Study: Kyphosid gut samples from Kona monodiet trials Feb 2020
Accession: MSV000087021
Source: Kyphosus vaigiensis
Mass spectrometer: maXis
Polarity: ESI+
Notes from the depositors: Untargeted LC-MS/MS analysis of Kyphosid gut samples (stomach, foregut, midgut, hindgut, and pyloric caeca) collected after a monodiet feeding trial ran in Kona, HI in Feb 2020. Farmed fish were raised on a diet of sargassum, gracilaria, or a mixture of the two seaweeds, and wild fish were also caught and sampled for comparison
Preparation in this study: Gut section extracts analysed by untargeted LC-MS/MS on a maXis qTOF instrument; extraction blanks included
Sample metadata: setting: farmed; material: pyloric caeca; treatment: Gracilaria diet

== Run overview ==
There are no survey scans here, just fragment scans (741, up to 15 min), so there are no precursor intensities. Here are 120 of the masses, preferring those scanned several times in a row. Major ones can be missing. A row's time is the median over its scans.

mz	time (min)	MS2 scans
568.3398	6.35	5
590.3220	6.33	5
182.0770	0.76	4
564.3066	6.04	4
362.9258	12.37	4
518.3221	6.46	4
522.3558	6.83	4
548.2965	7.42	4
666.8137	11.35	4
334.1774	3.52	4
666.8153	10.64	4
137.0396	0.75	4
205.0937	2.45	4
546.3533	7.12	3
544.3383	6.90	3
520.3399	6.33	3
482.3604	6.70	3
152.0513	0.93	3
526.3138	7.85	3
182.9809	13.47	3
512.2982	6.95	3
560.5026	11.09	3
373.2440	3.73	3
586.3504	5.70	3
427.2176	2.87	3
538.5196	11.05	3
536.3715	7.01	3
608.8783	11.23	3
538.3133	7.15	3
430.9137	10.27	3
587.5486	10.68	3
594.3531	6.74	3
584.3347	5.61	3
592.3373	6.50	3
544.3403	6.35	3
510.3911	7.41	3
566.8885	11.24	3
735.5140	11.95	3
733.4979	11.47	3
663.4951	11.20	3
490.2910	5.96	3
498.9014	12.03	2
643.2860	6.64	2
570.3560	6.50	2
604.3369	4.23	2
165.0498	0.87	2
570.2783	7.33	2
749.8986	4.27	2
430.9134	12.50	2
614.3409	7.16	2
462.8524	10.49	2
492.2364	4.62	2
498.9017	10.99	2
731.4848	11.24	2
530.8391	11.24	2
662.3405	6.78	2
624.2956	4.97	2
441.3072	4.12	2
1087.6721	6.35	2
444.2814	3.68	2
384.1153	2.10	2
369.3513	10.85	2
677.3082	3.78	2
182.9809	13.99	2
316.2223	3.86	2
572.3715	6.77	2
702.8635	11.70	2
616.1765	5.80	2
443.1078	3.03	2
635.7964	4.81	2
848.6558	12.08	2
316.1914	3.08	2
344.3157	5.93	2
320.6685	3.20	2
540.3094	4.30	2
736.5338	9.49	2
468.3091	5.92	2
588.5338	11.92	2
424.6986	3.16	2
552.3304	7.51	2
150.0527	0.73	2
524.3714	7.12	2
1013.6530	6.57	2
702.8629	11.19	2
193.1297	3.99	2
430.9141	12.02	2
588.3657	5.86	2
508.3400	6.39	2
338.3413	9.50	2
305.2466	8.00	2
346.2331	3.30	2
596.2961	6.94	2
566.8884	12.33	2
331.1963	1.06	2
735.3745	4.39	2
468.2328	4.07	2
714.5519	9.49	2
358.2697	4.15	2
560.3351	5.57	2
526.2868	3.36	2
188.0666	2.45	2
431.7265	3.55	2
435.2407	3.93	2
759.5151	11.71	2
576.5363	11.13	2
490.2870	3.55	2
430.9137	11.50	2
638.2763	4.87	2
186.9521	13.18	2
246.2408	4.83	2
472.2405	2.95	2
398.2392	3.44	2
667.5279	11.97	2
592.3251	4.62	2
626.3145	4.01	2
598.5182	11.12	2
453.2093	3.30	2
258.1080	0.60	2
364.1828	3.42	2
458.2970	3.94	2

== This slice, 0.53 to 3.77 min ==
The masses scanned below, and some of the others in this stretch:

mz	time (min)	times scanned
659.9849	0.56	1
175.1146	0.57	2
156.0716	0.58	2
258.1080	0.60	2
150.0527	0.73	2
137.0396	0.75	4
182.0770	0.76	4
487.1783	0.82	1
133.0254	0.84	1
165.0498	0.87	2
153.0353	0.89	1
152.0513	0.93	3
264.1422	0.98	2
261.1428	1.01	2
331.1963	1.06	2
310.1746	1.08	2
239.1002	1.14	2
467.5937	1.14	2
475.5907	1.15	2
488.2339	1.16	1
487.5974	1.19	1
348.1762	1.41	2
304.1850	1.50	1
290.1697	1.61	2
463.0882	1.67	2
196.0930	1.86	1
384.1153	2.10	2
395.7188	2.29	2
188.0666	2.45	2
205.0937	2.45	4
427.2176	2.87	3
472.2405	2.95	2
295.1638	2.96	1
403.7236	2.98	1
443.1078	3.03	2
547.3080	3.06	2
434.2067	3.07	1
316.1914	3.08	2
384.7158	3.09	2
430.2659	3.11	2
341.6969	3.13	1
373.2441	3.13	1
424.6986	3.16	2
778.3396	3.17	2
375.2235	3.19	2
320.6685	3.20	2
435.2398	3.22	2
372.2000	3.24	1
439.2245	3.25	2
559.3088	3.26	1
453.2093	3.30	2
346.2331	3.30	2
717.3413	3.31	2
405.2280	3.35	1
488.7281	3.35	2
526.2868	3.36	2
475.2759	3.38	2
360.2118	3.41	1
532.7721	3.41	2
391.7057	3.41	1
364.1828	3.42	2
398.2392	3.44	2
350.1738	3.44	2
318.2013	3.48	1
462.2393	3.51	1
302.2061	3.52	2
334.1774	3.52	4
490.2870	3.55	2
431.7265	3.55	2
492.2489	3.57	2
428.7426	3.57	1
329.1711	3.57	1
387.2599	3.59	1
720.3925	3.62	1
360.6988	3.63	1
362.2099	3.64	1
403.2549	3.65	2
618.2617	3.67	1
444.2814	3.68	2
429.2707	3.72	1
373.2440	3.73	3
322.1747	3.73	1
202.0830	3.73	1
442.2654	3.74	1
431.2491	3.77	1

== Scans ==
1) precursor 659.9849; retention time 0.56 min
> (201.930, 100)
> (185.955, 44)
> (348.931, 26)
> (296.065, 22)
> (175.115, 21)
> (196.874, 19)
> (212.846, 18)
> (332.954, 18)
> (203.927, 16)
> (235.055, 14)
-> Likely inorganic or metal-containing ion. This scan alone may not settle the call. (p = 0.77)

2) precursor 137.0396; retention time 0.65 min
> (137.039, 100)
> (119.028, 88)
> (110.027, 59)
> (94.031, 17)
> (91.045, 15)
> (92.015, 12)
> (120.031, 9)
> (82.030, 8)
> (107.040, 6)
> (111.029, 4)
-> Losses from the precursor: H2O to 119.028. Formula: undetermined. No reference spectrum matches.

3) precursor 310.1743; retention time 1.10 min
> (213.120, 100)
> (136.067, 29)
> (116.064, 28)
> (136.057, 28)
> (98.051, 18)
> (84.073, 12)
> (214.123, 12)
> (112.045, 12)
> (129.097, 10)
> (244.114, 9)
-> Ion formula probably C15H24N3O4+. This scan alone may not settle the call. Much of the strong signal is not assigned to this ion.

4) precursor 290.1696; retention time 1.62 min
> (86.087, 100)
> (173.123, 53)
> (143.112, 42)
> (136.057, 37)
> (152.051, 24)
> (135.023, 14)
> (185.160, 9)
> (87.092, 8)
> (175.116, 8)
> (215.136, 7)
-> The ion is C12H24N3O5+. This scan alone may not settle the call. Much of the strong signal is not assigned to this ion.

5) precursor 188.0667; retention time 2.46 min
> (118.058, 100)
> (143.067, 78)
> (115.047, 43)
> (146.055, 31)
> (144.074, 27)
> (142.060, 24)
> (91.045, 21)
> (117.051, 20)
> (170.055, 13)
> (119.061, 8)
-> Losses from the precursor: H2O to 170.055. Fragments with one fitting formula: 170.055 C6H8N3O3+. Formula: undetermined. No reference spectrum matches.

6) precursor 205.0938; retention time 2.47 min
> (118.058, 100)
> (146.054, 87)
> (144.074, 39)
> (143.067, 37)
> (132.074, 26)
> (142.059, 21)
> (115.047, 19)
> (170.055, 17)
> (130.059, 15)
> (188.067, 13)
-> Losses from the precursor: NH3 to 188.067. Formula: undetermined. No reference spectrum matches.

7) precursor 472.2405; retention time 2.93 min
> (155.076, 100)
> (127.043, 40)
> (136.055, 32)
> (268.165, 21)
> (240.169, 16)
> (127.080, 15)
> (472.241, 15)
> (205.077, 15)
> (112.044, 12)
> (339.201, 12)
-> The ion is C20H34N5O8+. This scan alone may not settle the call.

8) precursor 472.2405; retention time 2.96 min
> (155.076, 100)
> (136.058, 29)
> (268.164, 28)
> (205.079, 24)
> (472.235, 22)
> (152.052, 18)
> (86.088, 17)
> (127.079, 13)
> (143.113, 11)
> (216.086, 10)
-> The ion is C20H34N5O8+. This scan alone may not settle the call.

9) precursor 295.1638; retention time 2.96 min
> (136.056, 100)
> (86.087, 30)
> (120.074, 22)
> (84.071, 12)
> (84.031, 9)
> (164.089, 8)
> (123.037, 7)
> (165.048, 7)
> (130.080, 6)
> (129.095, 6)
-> Ion formula probably C15H23N2O4+. This scan alone may not settle the call. Much of the strong signal is not assigned to this ion.

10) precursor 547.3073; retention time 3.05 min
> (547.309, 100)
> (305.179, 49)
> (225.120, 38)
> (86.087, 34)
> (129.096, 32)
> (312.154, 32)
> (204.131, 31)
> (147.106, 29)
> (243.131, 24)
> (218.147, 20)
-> Ion formula probably C23H43N6O9+. (p = 0.54)

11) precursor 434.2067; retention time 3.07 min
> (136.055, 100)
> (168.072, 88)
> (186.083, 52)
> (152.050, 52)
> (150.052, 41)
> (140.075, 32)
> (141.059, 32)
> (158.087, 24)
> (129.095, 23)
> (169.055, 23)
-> Ion formula probably C17H32N5O6S+. This scan alone may not settle the call. (p = 0.68).
Candidates for C17H31N5O6S [M+H]+, with the chance of each:
CSCCC(NC(=O)C(NC(=O)CNC(=O)C(N)CCC(N)=O)C(C)C)C(=O)O (in silico) (13%)
something else (87%)

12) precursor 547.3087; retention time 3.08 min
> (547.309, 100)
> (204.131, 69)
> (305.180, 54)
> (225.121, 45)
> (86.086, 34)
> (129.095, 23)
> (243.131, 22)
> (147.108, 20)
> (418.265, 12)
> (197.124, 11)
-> Losses from the precursor: C5H7NO3 to 418.265. Assigned product ions: 418.265 C18H36N5O6+, 243.131 C6H19N4O6+, 197.124 C5H17N4O4+. Ion formula probably C23H43N6O9+.

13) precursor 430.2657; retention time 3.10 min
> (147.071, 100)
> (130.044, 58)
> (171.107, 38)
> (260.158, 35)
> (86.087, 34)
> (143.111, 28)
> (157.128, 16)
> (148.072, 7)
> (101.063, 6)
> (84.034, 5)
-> Ion formula probably C19H36N5O6+. This scan alone may not settle the call. Much of the strong signal is not assigned to this ion.

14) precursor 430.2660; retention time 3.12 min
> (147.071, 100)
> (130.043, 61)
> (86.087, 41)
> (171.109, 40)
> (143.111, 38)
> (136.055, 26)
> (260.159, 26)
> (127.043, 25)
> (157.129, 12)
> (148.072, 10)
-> Ion formula probably C19H36N5O6+. This scan alone may not settle the call. Much of the strong signal is not assigned to this ion.

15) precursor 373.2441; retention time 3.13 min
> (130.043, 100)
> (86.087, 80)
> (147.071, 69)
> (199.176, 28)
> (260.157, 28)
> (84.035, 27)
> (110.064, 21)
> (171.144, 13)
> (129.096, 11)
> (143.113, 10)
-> Ion formula probably C17H33N4O5+. This scan alone may not settle the call. Much of the strong signal is not assigned to this ion.

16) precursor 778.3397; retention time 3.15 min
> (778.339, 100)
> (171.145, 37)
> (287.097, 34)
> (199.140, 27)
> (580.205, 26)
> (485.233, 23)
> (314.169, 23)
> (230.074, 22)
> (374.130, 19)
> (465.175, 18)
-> Likely formula C30H51N9O13S ([M+H]+, ion C30H52N9O13S+). (p = 0.80).
Candidates for C30H51N9O13S [M+H]+, with the chance of each:
CSCCC(NC(=O)CNC(=O)C(CO)NC(=O)CNC(=O)C(CC(N)=O)NC(=O)C(CC(=O)O)NC(=O)C(NC(=O)C(N)C(C)C)C(C)C)C(=O)O (in silico) (18%)
something else (82%)

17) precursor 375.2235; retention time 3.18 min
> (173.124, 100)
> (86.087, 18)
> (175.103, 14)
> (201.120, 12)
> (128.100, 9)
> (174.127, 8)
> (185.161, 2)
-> Ion formula probably C16H31N4O6+. This scan alone may not settle the call.

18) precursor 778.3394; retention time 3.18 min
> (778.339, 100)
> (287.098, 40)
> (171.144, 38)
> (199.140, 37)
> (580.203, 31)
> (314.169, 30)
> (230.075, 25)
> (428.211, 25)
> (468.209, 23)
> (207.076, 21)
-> Likely formula C30H51N9O13S ([M+H]+, ion C30H52N9O13S+). (p = 0.80).
Candidates for C30H51N9O13S [M+H]+, with the chance of each:
CSCCC(NC(=O)CNC(=O)C(CO)NC(=O)CNC(=O)C(CC(N)=O)NC(=O)C(CC(=O)O)NC(=O)C(NC(=O)C(N)C(C)C)C(C)C)C(=O)O (in silico) (18%)
something else (82%)

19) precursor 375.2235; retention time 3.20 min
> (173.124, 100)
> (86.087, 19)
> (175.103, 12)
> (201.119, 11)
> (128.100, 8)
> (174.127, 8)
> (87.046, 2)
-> Ion formula probably C16H31N4O6+. This scan alone may not settle the call.

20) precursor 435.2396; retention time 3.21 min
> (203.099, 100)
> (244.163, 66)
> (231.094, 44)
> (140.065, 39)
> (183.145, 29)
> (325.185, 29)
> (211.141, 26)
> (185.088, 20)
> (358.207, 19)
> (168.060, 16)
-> Reads as magnesium adduct ion (MgC15H38N3O8Na+). (p = 0.59)

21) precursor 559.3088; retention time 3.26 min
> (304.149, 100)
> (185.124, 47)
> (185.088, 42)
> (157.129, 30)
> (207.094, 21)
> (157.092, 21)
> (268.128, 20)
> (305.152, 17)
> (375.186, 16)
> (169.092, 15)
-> Likely formula C24H42N6O9 ([M+H]+, ion C24H43N6O9+). (p = 0.88)

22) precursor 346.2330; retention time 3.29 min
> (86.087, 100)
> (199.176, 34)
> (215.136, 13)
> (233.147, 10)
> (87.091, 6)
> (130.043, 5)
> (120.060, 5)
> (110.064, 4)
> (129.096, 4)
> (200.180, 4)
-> Ion formula probably C16H32N3O5+. This scan alone may not settle the call. Much of the strong signal is not assigned to this ion.

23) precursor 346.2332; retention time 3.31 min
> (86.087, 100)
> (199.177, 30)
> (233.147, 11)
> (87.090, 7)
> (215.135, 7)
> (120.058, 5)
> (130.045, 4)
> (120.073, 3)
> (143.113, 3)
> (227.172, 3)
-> Ion formula probably C16H32N3O5+. This scan alone may not settle the call. Much of the strong signal is not assigned to this ion.

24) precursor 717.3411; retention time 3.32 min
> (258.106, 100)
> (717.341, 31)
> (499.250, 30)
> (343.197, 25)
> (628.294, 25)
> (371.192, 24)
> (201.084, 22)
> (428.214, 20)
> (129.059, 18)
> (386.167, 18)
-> Likely formula C29H48N8O13 ([M+H]+, ion C29H49N8O13+). (p = 0.90)

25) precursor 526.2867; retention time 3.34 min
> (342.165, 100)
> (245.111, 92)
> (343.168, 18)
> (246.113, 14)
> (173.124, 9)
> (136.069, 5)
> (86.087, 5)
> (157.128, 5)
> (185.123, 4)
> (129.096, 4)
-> Likely formula C24H39N5O8 ([M+H]+, ion C24H40N5O8+). (p = 0.70).
Candidates for C24H39N5O8 [M+H]+, with the chance of each:
CCC(C)C(N)C(=O)NC(C)C(=O)N1CCCC1C(=O)N1CCCC1C(=O)NC(CCC(=O)O)C(=O)O (21%)
CCC(C)C(NC(=O)C(C)N)C(=O)N1CCCC1C(=O)N1CCCC1C(=O)NC(CCC(=O)O)C(=O)O (in silico) (4%)
CC(C)CC(NC(=O)C(C)N)C(=O)N1CCCC1C(=O)N1CCCC1C(=O)NC(CCC(=O)O)C(=O)O (in silico) (4%)
something else (71%)

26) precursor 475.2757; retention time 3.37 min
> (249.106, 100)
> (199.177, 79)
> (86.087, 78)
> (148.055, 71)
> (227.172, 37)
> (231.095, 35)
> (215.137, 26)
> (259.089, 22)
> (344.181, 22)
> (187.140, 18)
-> Ion formula probably C21H39N4O8+. This scan alone may not settle the call. Much of the strong signal is not assigned to this ion.

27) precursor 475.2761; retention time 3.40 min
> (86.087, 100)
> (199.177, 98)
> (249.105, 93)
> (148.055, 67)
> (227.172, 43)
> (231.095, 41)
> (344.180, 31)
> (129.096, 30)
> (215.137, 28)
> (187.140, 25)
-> Ion formula probably C21H39N4O8+. This scan alone may not settle the call. Much of the strong signal is not assigned to this ion.

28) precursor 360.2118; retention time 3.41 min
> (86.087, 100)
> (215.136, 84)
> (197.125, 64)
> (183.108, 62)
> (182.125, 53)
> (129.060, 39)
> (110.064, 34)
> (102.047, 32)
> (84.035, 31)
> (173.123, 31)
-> Ion formula probably C16H30N3O6+. This scan alone may not settle the call. Much of the strong signal is not assigned to this ion.

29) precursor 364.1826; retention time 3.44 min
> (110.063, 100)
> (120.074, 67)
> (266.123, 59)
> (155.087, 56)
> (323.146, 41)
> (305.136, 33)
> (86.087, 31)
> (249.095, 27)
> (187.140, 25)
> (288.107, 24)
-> Formula: undetermined. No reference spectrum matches.

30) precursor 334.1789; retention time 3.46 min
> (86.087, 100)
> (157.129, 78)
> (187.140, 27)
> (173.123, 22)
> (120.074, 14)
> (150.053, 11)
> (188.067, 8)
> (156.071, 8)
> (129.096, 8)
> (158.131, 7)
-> Ion formula probably C14H28N3O4S+. This scan alone may not settle the call. Much of the strong signal is not assigned to this ion.

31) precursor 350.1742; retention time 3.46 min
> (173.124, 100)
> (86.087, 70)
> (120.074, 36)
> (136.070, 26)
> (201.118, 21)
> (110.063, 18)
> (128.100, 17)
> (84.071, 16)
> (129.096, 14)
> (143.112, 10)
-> Ion formula probably C14H28N3O5S+. This scan alone may not settle the call.

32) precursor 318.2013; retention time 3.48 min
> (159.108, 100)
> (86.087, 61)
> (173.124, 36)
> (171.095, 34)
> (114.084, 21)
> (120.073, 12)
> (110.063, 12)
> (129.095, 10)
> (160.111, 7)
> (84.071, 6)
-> The ion is C14H28N3O5+. This scan alone may not settle the call. Much of the strong signal is not assigned to this ion.

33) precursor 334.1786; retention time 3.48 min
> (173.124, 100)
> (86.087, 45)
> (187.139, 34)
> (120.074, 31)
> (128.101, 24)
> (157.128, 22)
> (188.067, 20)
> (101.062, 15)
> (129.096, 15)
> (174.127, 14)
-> The ion is C14H28N3O4S+. This scan alone may not settle the call.

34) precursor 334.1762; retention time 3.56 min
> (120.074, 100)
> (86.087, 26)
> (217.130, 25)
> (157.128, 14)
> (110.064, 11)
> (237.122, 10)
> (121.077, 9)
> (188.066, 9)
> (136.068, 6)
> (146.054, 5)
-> The ion is C17H24N3O4+. This scan alone may not settle the call. Much of the strong signal is not assigned to this ion.

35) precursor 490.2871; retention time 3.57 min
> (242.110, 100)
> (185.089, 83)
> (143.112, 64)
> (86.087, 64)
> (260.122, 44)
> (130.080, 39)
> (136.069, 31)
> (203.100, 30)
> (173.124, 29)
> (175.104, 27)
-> The ion is C21H40N5O8+. This scan alone may not settle the call.

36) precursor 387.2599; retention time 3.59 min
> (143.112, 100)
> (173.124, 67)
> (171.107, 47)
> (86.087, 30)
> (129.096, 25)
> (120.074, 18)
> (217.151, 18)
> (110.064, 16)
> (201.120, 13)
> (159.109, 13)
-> Ion formula probably C18H35N4O5+. This scan alone may not settle the call. Much of the strong signal is not assigned to this ion.

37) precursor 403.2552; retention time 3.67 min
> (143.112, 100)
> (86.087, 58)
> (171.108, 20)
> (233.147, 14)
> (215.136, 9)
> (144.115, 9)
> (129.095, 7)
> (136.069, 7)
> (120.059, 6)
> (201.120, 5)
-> Ion formula probably C18H35N4O6+. This scan alone may not settle the call. Much of the strong signal is not assigned to this ion.

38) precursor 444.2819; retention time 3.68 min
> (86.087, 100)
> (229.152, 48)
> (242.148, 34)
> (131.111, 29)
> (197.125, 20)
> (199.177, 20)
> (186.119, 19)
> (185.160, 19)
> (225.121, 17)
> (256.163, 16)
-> The ion is C20H38N5O6+. This scan alone may not settle the call. Much of the strong signal is not assigned to this ion.

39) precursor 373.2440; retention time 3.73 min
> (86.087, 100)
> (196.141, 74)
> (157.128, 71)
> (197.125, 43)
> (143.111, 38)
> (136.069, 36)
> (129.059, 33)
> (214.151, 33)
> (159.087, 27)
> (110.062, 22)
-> Ion formula probably C17H33N4O5+. This scan alone may not settle the call. Much of the strong signal is not assigned to this ion.

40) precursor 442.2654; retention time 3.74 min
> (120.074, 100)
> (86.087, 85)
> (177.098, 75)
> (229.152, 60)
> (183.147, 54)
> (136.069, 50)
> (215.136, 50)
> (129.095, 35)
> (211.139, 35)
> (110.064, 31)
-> The ion is C20H36N5O6+. This scan alone may not settle the call.

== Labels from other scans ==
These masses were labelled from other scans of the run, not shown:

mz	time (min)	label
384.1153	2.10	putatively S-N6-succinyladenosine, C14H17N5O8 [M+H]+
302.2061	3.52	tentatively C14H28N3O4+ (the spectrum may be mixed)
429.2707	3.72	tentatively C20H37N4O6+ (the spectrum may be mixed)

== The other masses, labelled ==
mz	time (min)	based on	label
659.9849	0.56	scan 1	probably an inorganic or metal-containing ion
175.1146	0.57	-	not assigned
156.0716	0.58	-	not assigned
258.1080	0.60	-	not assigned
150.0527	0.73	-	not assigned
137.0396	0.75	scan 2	not assigned
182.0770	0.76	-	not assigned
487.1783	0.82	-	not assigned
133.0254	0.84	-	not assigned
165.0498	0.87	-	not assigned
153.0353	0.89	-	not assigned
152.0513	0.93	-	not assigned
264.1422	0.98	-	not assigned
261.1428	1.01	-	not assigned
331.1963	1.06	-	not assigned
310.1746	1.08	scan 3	tentatively C15H24N3O4+ (the spectrum may be mixed)
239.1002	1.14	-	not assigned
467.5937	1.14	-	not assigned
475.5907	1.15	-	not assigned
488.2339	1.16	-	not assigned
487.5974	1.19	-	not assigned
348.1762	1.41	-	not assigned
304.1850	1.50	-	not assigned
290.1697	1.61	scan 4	probably C12H24N3O5+ (the spectrum may be mixed)
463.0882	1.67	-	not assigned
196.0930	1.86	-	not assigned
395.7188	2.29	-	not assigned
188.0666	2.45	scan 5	not assigned
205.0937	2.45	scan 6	not assigned
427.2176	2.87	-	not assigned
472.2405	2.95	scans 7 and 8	probably C20H34N5O8+
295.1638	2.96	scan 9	tentatively C15H23N2O4+ (the spectrum may be mixed)
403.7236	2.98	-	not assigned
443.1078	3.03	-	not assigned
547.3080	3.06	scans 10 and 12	tentatively C23H43N6O9+
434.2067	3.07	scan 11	tentatively C17H32N5O6S+
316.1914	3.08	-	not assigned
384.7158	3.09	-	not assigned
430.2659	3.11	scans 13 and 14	tentatively C19H36N5O6+ (the spectrum may be mixed)
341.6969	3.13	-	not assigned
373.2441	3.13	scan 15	tentatively C17H33N4O5+ (the spectrum may be mixed)
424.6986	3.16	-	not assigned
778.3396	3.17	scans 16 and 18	probably C30H51N9O13S [M+H]+
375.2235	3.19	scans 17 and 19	tentatively C16H31N4O6+
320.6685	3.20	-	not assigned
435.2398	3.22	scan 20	probably a magnesium adduct ion
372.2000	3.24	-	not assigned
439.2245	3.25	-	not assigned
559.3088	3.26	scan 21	probably C24H42N6O9 [M+H]+
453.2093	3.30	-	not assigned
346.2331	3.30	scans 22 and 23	tentatively C16H32N3O5+ (the spectrum may be mixed)
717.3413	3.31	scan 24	probably C29H48N8O13 [M+H]+
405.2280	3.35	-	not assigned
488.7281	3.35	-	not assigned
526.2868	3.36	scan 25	probably C24H39N5O8 [M+H]+
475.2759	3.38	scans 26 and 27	tentatively C21H39N4O8+ (the spectrum may be mixed)
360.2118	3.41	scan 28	tentatively C16H30N3O6+ (the spectrum may be mixed)
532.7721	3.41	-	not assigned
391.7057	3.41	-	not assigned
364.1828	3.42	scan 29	not assigned
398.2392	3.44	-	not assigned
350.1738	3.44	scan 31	tentatively C14H28N3O5S+
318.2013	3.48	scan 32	probably C14H28N3O5+ (the spectrum may be mixed)
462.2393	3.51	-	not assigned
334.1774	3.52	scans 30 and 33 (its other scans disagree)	tentatively C14H28N3O4S+ (the spectrum may be mixed)
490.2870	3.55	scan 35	probably C21H40N5O8+
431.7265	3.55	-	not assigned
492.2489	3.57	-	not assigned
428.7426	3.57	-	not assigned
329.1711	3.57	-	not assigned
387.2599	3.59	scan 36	tentatively C18H35N4O5+ (the spectrum may be mixed)
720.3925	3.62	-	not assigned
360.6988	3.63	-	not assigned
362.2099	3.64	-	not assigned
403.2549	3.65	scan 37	tentatively C18H35N4O6+ (the spectrum may be mixed)
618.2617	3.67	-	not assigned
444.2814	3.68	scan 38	probably C20H38N5O6+ (the spectrum may be mixed)
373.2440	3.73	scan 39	tentatively C17H33N4O5+ (the spectrum may be mixed)
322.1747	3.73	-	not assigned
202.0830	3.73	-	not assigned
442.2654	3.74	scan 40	probably C20H36N5O6+
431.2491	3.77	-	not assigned